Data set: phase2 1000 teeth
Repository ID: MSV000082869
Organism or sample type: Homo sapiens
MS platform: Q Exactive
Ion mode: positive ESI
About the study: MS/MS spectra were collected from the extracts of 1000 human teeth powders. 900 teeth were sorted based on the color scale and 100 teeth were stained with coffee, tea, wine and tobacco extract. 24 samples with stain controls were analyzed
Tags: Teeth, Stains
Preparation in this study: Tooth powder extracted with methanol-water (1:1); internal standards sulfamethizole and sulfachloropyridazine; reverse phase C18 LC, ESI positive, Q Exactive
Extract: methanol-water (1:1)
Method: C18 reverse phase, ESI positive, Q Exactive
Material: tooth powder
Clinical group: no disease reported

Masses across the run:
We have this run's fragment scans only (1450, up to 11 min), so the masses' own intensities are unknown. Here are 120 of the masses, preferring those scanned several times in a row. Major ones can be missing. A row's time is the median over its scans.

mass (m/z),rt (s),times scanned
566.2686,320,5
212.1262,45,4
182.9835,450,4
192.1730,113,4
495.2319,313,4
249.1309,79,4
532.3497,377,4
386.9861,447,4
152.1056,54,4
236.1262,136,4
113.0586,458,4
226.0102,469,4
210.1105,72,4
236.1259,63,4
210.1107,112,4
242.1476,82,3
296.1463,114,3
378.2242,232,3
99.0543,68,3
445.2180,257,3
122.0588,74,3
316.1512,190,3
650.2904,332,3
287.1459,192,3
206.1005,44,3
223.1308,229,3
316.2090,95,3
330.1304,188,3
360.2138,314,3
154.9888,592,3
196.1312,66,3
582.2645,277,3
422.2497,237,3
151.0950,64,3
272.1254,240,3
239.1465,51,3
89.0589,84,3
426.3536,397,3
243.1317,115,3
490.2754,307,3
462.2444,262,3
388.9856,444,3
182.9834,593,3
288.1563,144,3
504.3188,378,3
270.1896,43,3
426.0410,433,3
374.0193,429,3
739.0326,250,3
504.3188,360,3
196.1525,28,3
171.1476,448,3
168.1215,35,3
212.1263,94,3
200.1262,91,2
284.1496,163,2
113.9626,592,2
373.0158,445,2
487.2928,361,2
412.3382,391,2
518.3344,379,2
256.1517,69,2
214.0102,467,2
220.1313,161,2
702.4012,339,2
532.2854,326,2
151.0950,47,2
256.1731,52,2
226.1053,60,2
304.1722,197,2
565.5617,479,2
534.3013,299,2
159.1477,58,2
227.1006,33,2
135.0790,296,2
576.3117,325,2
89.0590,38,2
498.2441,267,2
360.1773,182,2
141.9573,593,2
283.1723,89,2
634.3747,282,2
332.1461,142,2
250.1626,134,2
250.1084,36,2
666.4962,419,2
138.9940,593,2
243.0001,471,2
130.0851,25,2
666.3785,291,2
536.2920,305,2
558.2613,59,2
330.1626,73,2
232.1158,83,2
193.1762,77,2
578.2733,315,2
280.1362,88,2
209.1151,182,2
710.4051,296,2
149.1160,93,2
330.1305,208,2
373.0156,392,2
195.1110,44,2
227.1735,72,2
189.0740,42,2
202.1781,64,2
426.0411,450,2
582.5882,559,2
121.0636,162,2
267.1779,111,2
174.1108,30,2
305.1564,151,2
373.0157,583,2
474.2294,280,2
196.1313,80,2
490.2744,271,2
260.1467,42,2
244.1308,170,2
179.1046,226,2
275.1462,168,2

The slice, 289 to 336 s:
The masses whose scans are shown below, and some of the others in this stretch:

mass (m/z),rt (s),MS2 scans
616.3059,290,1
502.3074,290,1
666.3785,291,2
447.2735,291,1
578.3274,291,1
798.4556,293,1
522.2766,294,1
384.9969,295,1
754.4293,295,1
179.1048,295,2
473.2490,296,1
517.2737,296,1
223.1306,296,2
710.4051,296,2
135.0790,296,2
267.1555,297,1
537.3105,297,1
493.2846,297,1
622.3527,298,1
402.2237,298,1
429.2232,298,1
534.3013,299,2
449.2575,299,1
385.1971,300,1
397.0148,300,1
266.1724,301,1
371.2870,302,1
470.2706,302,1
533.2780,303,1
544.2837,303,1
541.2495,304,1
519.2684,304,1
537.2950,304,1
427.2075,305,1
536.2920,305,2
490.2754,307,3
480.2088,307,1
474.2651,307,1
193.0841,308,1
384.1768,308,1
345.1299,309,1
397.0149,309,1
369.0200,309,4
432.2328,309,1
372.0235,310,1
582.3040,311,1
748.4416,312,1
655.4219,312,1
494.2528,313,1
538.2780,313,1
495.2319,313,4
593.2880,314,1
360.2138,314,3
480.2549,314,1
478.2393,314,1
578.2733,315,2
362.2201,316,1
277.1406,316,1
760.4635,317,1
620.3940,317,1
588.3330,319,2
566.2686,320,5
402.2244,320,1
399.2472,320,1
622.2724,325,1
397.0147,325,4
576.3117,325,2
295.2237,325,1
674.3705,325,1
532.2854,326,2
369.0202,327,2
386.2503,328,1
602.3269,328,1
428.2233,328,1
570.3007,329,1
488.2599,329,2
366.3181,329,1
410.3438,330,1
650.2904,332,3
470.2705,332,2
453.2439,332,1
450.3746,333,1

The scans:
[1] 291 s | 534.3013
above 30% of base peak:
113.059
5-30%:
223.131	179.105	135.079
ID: C29H44NO8+; most likely C29H40O8 as [M+NH4]+. No structure assigned. Class: Benzene and substituted derivatives.
Peak formulas, by exact mass:
- 223.131 C13H19O3+
- 179.105 C11H15O2+
- 135.079 C9H11O+
- 113.059 C6H9O2+
Candidates for C29H40O8 [M+NH4]+, with the chance of each:
- 15% C=C(C)C(=O)OCCOCCOCCOc1ccc(C(C)(C)c2ccc(OCCOCCO)cc2)cc1 (in silico)
- 85% other

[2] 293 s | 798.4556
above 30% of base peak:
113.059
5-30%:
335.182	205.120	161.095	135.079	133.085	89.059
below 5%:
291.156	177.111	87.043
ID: C41H68NO14+; most likely C41H64O14 as [M+NH4]+. No structure assigned. Class: Benzene and substituted derivatives.
Peak formulas, by exact mass:
- 335.182 C19H27O5+
- 205.120 C13H17O2+
- 161.095 C11H13O+
- 135.079 C9H11O+
- 133.085 C6H13O3+
- 113.059 C6H9O2+
- 89.059 C4H9O2+

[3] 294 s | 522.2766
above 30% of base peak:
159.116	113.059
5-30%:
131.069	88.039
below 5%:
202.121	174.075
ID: [M+NH4]+ of C26H36N2O8; best candidate, uncertain: C=C(C)C(=O)OCCOC(=O)NC(C)(C)c1cccc(C(C)(C)NC(=O)OCCOC(=O)C(=C)C)c1. Class: Carboxylic acids and derivatives.
Peak formulas, by exact mass:
- 159.116 C12H15+
- 131.069 C6H11O3+
- 113.059 C6H9O2+
- 88.039 C3H6NO2+
Candidates for C26H36N2O8 [M+NH4]+, with the chance of each:
- 57% C=C(C)C(=O)OCCOC(=O)NC(C)(C)c1cccc(C(C)(C)NC(=O)OCCOC(=O)C(=C)C)c1
- 43% other

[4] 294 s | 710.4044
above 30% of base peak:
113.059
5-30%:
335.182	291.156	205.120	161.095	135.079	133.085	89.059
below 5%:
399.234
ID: C37H60NO12+; most likely C37H56O12 as [M+NH4]+. No structure assigned. Class: Benzene and substituted derivatives.
Peak formulas, by exact mass:
- 335.182 C19H27O5+
- 291.156 C17H23O4+
- 205.120 C13H17O2+
- 161.095 C11H13O+
- 135.079 C9H11O+
- 133.085 C6H13O3+
- 113.059 C6H9O2+
- 89.059 C4H9O2+

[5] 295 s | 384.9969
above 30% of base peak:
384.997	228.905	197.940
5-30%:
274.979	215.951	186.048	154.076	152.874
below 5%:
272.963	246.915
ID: Likely inorganic or metal-containing ion.

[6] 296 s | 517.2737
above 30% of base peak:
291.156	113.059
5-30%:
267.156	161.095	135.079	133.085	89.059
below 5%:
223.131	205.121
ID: Appears at about the same time as scan 1, and together they fit one molecule, C29H40O8, as [M+NH4]+ there and [M+H]+ here. The ion is then C29H41O8+.
Peak formulas, by exact mass:
- 291.156 C17H23O4+
- 267.156 C15H23O4+
- 161.095 C11H13O+
- 135.079 C9H11O+
- 113.059 C6H9O2+

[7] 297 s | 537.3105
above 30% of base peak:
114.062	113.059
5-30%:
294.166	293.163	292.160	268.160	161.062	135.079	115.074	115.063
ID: By mass alone: 135.079 C9H11O+, 115.074 C6H11O2+, 113.059 C6H9O2+.

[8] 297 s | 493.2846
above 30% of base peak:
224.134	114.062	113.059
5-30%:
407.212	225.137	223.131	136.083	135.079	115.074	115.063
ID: By mass alone: 135.079 C9H11O+, 115.074 C6H11O2+, 113.059 C6H9O2+.

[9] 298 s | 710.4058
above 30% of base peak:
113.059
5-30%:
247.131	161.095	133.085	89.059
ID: C37H60NO12+; most likely C37H56O12 as [M+NH4]+. No structure assigned. Class: Benzene and substituted derivatives.
Peak formulas, by exact mass:
- 247.131 C15H19O3+
- 161.095 C11H13O+
- 133.085 C6H13O3+
- 113.059 C6H9O2+
- 89.059 C4H9O2+

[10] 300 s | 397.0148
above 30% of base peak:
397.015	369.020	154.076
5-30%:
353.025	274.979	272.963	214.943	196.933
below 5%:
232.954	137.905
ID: Ranked ion formulas (unconfirmed): C19H14BrN2O3+, score 0.32. Losses from the precursor: CO to 369.020, CO2 to 353.025.

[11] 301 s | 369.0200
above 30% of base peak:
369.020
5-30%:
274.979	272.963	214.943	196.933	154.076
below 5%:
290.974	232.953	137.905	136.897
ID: Likely inorganic or metal-containing ion.

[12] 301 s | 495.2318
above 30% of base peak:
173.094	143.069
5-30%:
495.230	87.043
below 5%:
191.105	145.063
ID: [M+H-H2O]+ of C29H36O8; best candidate, uncertain: C=C(C)C(=O)OCC(O)COc1ccc(C(C)(C)c2ccc(OCC(O)COC(=O)C(=C)C)cc2)cc1.
Peak formulas, by exact mass:
- 495.230 C29H35O7+ (precursor)
- 173.094 C12H13O+
- 143.069 C7H11O3+
- 87.043 C4H7O2+
Candidates, with the chance of each:
- 64% C=C(C)C(=O)OCC(O)COc1ccc(C(C)(C)c2ccc(OCC(O)COC(=O)C(=C)C)cc2)cc1 as [M+H-H2O]+
- 5% C=C(C)C(=O)OCC(O)COc1ccccc1C(CC)c1ccccc1OCC(O)COC(=O)C(=C)C as [M+H-H2O]+
- 4% C=C(C)C(=O)OCC(O)COc1ccc(C(C)(C)c2ccccc2OCC(O)COC(=O)C(=C)C)cc1 as [M+H-H2O]+
- 3% C=C(C)C(=O)OCC=COc1ccc(C(C)(C)c2ccc(OCC(O)COC(=O)C(=C)C)cc2)cc1 as [M+H]+ (in silico)
- 3% C=C(C)C(=O)OCC(O)COc1ccc(C(CC)c2ccc(OCC(O)COC(=O)C(=C)C)cc2)cc1 as [M+H-H2O]+
- 21% other

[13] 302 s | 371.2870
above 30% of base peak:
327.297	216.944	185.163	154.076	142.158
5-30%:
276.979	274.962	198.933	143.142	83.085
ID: Tentative composition C20H39N2O4+.
Peak formulas, by exact mass:
- 327.297 C19H39N2O2+
- 185.163 C10H21N2O+
- 154.076 C12H10+•
- 143.142 C9H19O+
- 142.158 C9H20N+
- 83.085 C6H11+

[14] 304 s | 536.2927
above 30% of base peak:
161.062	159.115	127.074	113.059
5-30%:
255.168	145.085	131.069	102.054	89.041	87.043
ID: Tentative composition C27H42N3O8+.
Peak formulas, by exact mass:
- 255.168 C13H23N2O3+
- 159.115 C12H15+
- 145.085 C7H13O3+
- 131.069 C6H11O3+
- 127.074 C7H11O2+
- 113.059 C6H9O2+
- 102.054 C4H8NO2+
- 87.043 C4H7O2+

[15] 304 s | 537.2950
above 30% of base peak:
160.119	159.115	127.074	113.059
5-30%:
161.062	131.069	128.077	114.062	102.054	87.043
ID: Ranked ion formulas (unconfirmed): C28H45N2O6S+, score 0.21. By mass alone: 159.115 C12H15+, 131.069 C6H11O3+, 127.074 C7H11O2+, 113.059 C6H9O2+, 102.054 C4H8NO2+, 87.043 C4H7O2+.

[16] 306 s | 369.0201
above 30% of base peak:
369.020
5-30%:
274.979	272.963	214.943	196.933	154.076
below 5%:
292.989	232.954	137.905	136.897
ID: Likely inorganic or metal-containing ion.

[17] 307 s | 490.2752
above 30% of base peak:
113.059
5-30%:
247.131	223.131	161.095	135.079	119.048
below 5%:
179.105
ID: C27H40NO7+; most likely C27H36O7 as [M+NH4]+. No structure assigned. Class: Benzene and substituted derivatives.
Peak formulas, by exact mass:
- 247.131 C15H19O3+
- 223.131 C13H19O3+
- 161.095 C11H13O+
- 135.079 C9H11O+
- 119.048 C8H7O+
- 113.059 C6H9O2+

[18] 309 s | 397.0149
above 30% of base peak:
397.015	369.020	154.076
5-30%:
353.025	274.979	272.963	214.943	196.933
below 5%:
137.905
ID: Ranked ion formulas (unconfirmed): C19H14BrN2O3+, score 0.32. Losses from the precursor: CO to 369.020, CO2 to 353.025.

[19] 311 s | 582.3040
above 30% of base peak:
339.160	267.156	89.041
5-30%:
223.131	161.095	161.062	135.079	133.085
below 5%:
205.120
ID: Ranked ion formulas (unconfirmed): C30H48NO8S+, score 0.13. By mass alone: 135.079 C9H11O+, 133.085 C6H13O3+. Commonly read as 133.085 (polyethylene glycol unit), though other structures fit.

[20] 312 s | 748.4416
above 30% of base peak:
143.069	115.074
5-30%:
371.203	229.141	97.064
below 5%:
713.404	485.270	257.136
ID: Ranked ion formulas (unconfirmed): C37H66NO14+, score 0.55. If right, neutral C37H62O14, [M+NH4]+. If C37H66NO14+: fragment formulas: 371.203 C19H31O7+, 229.141 C12H21O4+, 143.069 C7H11O3+, 115.074 C6H11O2+, 97.064 C6H9O+.

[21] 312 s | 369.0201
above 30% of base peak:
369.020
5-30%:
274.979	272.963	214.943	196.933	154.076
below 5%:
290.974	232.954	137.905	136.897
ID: Likely inorganic or metal-containing ion.

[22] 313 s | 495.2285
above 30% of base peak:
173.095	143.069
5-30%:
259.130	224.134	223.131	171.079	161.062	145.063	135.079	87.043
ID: Ranked ion formulas (unconfirmed): C24H35N2O9+, score 0.33. By mass alone: 143.069 C7H11O3+, 135.079 C9H11O+, 87.043 C4H7O2+.

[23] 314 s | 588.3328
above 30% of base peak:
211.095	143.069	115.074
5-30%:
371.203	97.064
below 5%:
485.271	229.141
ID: C29H50NO11+; most likely C29H46O11 as [M+NH4]+. No structure assigned.
Peak formulas, by exact mass:
- 485.271 C25H41O9+
- 371.203 C19H31O7+
- 211.095 C11H15O4+
- 143.069 C7H11O3+
- 115.074 C6H11O2+
- 97.064 C6H9O+

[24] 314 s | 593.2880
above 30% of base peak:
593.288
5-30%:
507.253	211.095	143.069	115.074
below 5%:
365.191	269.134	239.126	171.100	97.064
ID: C29H46NaO11+; most likely C29H46O11 as [M+Na]+. No structure assigned. This ion alone may not settle the call.
Peak formulas, by exact mass:
- 593.288 C29H46NaO11+ (precursor)
- 269.134 C12H22NaO5+
- 239.126 C13H19O4+
- 211.095 C11H15O4+
- 171.100 C9H15O3+
- 143.069 C7H11O3+
- 115.074 C6H11O2+
- 97.064 C6H9O+

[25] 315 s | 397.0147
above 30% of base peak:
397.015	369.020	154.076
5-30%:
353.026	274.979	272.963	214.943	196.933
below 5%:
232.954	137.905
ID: Ranked ion formulas (unconfirmed): C19H14BrN2O3+, score 0.32. Losses from the precursor: CO to 369.020, CO2 to 353.026.

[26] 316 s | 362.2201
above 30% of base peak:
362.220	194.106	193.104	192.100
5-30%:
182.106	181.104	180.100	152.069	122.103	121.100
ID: Tentative composition C21H30NO4+. The selected precursor is its M+2 isotope peak.

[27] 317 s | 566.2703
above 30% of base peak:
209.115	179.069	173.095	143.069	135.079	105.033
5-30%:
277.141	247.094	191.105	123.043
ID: Tentative composition C30H41NNaO8+. This ion alone may not settle the call.
Peak formulas, by exact mass:
- 277.141 C16H21O4+
- 247.094 C14H15O4+
- 209.115 C12H17O3+
- 191.105 C12H15O2+
- 179.069 C10H11O3+
- 173.095 C12H13O+
- 143.069 C7H11O3+
- 135.079 C9H11O+
- 123.043 C7H7O2+
- 105.033 C7H5O+

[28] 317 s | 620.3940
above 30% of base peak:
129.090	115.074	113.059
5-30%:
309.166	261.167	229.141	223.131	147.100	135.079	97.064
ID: Ranked ion formulas (unconfirmed): C31H58NO11+, score 0.61. If right, neutral C31H54O11, [M+NH4]+. If C31H58NO11+: peaks explained: 309.166 C17H25O5+, 261.167 C13H25O5+, 229.141 C12H21O4+, 223.131 C13H19O3+, 147.100 C7H15O3+, 135.079 C9H11O+, 129.090 C7H13O2+, 115.074 C6H11O2+, 113.059 C6H9O2+, 97.064 C6H9O+.

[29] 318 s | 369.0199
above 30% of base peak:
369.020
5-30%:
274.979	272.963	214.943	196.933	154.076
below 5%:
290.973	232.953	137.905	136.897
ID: Likely inorganic or metal-containing ion.

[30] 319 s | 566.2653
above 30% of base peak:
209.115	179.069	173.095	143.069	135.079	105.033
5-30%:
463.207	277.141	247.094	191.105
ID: Tentative composition C30H41NNaO8+. This ion alone may not settle the call.
Peak formulas, by exact mass:
- 277.141 C16H21O4+
- 247.094 C14H15O4+
- 209.115 C12H17O3+
- 191.105 C12H15O2+
- 179.069 C10H11O3+
- 173.095 C12H13O+
- 143.069 C7H11O3+
- 135.079 C9H11O+
- 105.033 C7H5O+

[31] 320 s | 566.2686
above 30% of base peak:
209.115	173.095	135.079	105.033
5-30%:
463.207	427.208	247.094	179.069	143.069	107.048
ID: Tentative composition C30H41NNaO8+. This ion alone may not settle the call.
Peak formulas, by exact mass:
- 427.208 C25H31O6+
- 247.094 C14H15O4+
- 209.115 C12H17O3+
- 179.069 C10H11O3+
- 173.095 C12H13O+
- 143.069 C7H11O3+
- 135.079 C9H11O+
- 107.048 C7H7O+
- 105.033 C7H5O+

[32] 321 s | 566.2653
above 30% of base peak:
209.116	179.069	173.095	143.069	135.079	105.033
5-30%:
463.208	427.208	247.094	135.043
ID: Tentative composition C30H41NNaO8+. This ion alone may not settle the call.
Peak formulas, by exact mass:
- 463.208 C28H31O6+
- 427.208 C25H31O6+
- 247.094 C14H15O4+
- 209.116 C12H17O3+
- 179.069 C10H11O3+
- 173.095 C12H13O+
- 143.069 C7H11O3+
- 135.079 C9H11O+
- 135.043 C8H7O2+
- 105.033 C7H5O+

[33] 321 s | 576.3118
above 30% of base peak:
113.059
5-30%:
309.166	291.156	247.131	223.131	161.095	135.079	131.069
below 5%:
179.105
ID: C31H46NO9+; most likely C31H42O9 as [M+NH4]+. No structure assigned. A better scan would help confirm this.
Peak formulas, by exact mass:
- 309.166 C17H25O5+
- 291.156 C17H23O4+
- 247.131 C15H19O3+
- 223.131 C13H19O3+
- 161.095 C11H13O+
- 135.079 C9H11O+
- 131.069 C6H11O3+
- 113.059 C6H9O2+
Candidates for C31H42O9 [M+NH4]+, with the chance of each:
- 10% C=C(C)C(=O)OCCOCCOCCOc1ccc(C(C)(C)c2ccc(OCCOCCOC(C)=O)cc2)cc1 (in silico)
- 7% C=C(C)C(=O)OCCOCCOc1ccc(C(C)(C)c2ccc(OCCOCCOCCOC(C)=O)cc2)cc1 (in silico)
- 83% other

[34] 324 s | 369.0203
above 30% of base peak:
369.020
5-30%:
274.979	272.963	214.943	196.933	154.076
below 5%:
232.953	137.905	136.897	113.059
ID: Likely inorganic or metal-containing ion.

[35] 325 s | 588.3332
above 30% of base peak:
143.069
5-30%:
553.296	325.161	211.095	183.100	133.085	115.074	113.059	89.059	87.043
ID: Tentative composition C29H50NO11+.
Peak formulas, by exact mass:
- 553.296 C29H45O10+
- 325.161 C17H25O6+
- 211.095 C11H15O4+
- 183.100 C10H15O3+
- 143.069 C7H11O3+
- 133.085 C6H13O3+
- 115.074 C6H11O2+
- 113.059 C6H9O2+
- 89.059 C4H9O2+
- 87.043 C4H7O2+

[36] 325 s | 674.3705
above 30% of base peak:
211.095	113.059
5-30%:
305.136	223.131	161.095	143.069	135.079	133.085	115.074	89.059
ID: Ranked ion formulas (unconfirmed): C33H56NO13+, score 0.15. By mass alone: 143.069 C7H11O3+, 135.079 C9H11O+, 133.085 C6H13O3+, 115.074 C6H11O2+, 113.059 C6H9O2+, 89.059 C4H9O2+. Commonly read as 89.059 (polyethylene glycol unit), though other structures fit.

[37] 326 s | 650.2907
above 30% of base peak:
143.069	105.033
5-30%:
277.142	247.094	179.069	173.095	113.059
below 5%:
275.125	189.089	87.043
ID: C36H44NO10+; most likely C36H40O10 as [M+NH4]+. No structure assigned. Class: Benzene and substituted derivatives.
Peak formulas, by exact mass:
- 277.142 C16H21O4+
- 275.125 C16H19O4+
- 247.094 C14H15O4+
- 189.089 C12H13O2+
- 179.069 C10H11O3+
- 173.095 C12H13O+
- 143.069 C7H11O3+
- 113.059 C6H9O2+
- 105.033 C7H5O+
- 87.043 C4H7O2+

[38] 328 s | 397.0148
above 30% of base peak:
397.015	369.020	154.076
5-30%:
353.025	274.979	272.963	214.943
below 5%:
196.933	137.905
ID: Ranked ion formulas (unconfirmed): C19H14BrN2O3+, score 0.32. Losses from the precursor: CO to 369.020, CO2 to 353.025.

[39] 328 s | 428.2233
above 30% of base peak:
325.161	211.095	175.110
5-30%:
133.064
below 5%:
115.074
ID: Ranked ion formulas (unconfirmed): C21H34NO8+, score 0.79. If right, neutral C21H30O8, [M+NH4]+. If C21H34NO8+: peaks explained: 325.161 C17H25O6+, 211.095 C11H15O4+, 175.110 C12H15O+, 133.064 C9H9O+.

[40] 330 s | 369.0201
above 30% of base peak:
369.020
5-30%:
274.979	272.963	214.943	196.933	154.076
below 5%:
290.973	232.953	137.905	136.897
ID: Likely inorganic or metal-containing ion.

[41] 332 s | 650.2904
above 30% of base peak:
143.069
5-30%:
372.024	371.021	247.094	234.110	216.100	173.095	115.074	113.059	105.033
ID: C36H44NO10+; most likely C36H40O10 as [M+NH4]+. No structure assigned. Class: Benzene and substituted derivatives.
Peak formulas, by exact mass:
- 247.094 C14H15O4+
- 234.110 C13H16NO3+
- 216.100 C13H14NO2+
- 173.095 C12H13O+
- 143.069 C7H11O3+
- 115.074 C6H11O2+
- 113.059 C6H9O2+
- 105.033 C7H5O+

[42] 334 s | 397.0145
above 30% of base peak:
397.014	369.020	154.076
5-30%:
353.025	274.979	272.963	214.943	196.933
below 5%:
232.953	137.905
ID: Ranked ion formulas (unconfirmed): C19H14BrN2O3+, score 0.32. Losses from the precursor: CO to 369.020, CO2 to 353.025.

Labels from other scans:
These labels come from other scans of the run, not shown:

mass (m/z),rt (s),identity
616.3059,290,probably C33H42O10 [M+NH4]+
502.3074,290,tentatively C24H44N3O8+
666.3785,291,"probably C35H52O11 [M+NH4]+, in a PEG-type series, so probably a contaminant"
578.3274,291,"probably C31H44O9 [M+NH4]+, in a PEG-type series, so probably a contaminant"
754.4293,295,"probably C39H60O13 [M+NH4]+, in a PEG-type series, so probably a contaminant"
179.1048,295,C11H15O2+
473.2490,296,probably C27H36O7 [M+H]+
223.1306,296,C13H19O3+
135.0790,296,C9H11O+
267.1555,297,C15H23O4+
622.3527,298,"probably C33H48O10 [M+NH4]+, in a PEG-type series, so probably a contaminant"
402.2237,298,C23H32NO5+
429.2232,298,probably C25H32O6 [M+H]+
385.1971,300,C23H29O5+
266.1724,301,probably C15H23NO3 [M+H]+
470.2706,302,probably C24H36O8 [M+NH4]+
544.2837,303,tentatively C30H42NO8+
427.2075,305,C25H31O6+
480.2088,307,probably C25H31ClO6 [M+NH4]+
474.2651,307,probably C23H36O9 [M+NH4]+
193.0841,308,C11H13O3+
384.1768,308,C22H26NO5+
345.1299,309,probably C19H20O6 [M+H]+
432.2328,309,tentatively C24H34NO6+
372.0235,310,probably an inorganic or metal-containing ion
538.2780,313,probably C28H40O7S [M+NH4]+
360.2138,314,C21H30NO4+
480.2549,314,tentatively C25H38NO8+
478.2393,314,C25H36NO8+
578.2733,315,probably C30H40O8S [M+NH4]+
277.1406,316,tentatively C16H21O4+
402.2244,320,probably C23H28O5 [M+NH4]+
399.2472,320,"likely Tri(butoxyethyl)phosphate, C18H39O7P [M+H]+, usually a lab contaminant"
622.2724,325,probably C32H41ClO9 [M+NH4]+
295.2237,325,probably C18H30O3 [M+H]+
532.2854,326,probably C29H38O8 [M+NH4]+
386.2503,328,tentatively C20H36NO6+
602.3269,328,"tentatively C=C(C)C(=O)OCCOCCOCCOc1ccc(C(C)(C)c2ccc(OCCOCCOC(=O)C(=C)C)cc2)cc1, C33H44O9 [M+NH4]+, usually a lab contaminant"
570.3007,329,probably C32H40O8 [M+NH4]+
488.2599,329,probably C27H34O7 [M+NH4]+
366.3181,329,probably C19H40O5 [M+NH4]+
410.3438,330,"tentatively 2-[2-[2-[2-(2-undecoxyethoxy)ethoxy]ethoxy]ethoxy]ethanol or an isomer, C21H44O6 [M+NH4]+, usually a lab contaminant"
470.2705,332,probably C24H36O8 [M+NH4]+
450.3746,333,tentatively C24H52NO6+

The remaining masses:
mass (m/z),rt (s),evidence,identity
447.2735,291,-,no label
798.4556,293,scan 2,"probably C41H64O14 [M+NH4]+, in a PEG-type series, so probably a contaminant"
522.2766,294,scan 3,"tentatively C=C(C)C(=O)OCCOC(=O)NC(C)(C)c1cccc(C(C)(C)NC(=O)OCCOC(=O)C(=C)C)c1, C26H36N2O8 [M+NH4]+"
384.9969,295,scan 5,probably an inorganic or metal-containing ion
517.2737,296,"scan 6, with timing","probably [M+H]+ of the molecule that gives 534.3013 (C29H40O8), in a PEG-type series, so probably a contaminant"
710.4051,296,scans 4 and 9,"probably C37H56O12 [M+NH4]+, in a PEG-type series, so probably a contaminant"
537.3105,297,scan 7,no label
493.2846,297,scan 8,no label
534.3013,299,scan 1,"probably C29H40O8 [M+NH4]+, in a PEG-type series, so probably a contaminant"
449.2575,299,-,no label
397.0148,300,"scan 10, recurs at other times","no label (perhaps background, or a peak's tail)"
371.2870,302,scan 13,tentatively C20H39N2O4+
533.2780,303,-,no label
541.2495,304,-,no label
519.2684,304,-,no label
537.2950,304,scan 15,no label
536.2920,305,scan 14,tentatively C27H42N3O8+
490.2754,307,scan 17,"probably C27H36O7 [M+NH4]+, in a PEG-type series, so probably a contaminant"
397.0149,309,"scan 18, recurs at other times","no label (perhaps background, or a peak's tail)"
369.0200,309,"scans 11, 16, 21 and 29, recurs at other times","probably an inorganic or metal-containing ion (perhaps background, or a peak's tail)"
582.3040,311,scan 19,no label
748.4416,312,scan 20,no label
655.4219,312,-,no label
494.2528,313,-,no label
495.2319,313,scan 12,"tentatively C=C(C)C(=O)OCC(O)COc1ccc(C(C)(C)c2ccc(OCC(O)COC(=O)C(=C)C)cc2)cc1, C29H36O8 [M+H-H2O]+, usually a lab contaminant"
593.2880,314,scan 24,probably C29H46O11 [M+Na]+
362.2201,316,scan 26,perhaps an isotope peak of C21H30NO4+
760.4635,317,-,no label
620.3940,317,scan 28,no label
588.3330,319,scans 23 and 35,probably C29H46O11 [M+NH4]+
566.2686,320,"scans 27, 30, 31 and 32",tentatively C30H41NNaO8+
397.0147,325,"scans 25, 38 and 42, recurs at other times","no label (perhaps background, or a peak's tail)"
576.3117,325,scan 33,probably C31H42O9 [M+NH4]+
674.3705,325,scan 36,no label
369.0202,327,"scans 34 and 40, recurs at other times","probably an inorganic or metal-containing ion (perhaps background, or a peak's tail)"
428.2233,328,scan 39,no label
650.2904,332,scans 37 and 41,probably C36H40O10 [M+NH4]+
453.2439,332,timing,probably [M+H]+ of the molecule that gives 470.2705 (C24H36O8)

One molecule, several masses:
- At 299 s, 2 masses probably come from one molecule, C29H40O8, in a PEG-type series, so probably a contaminant: 534.3013 [M+NH4]+ and 517.2737 [M+H]+.
- At 332 s, 2 masses probably come from one molecule, C24H36O8: 470.2705 [M+NH4]+ and 453.2439 [M+H]+.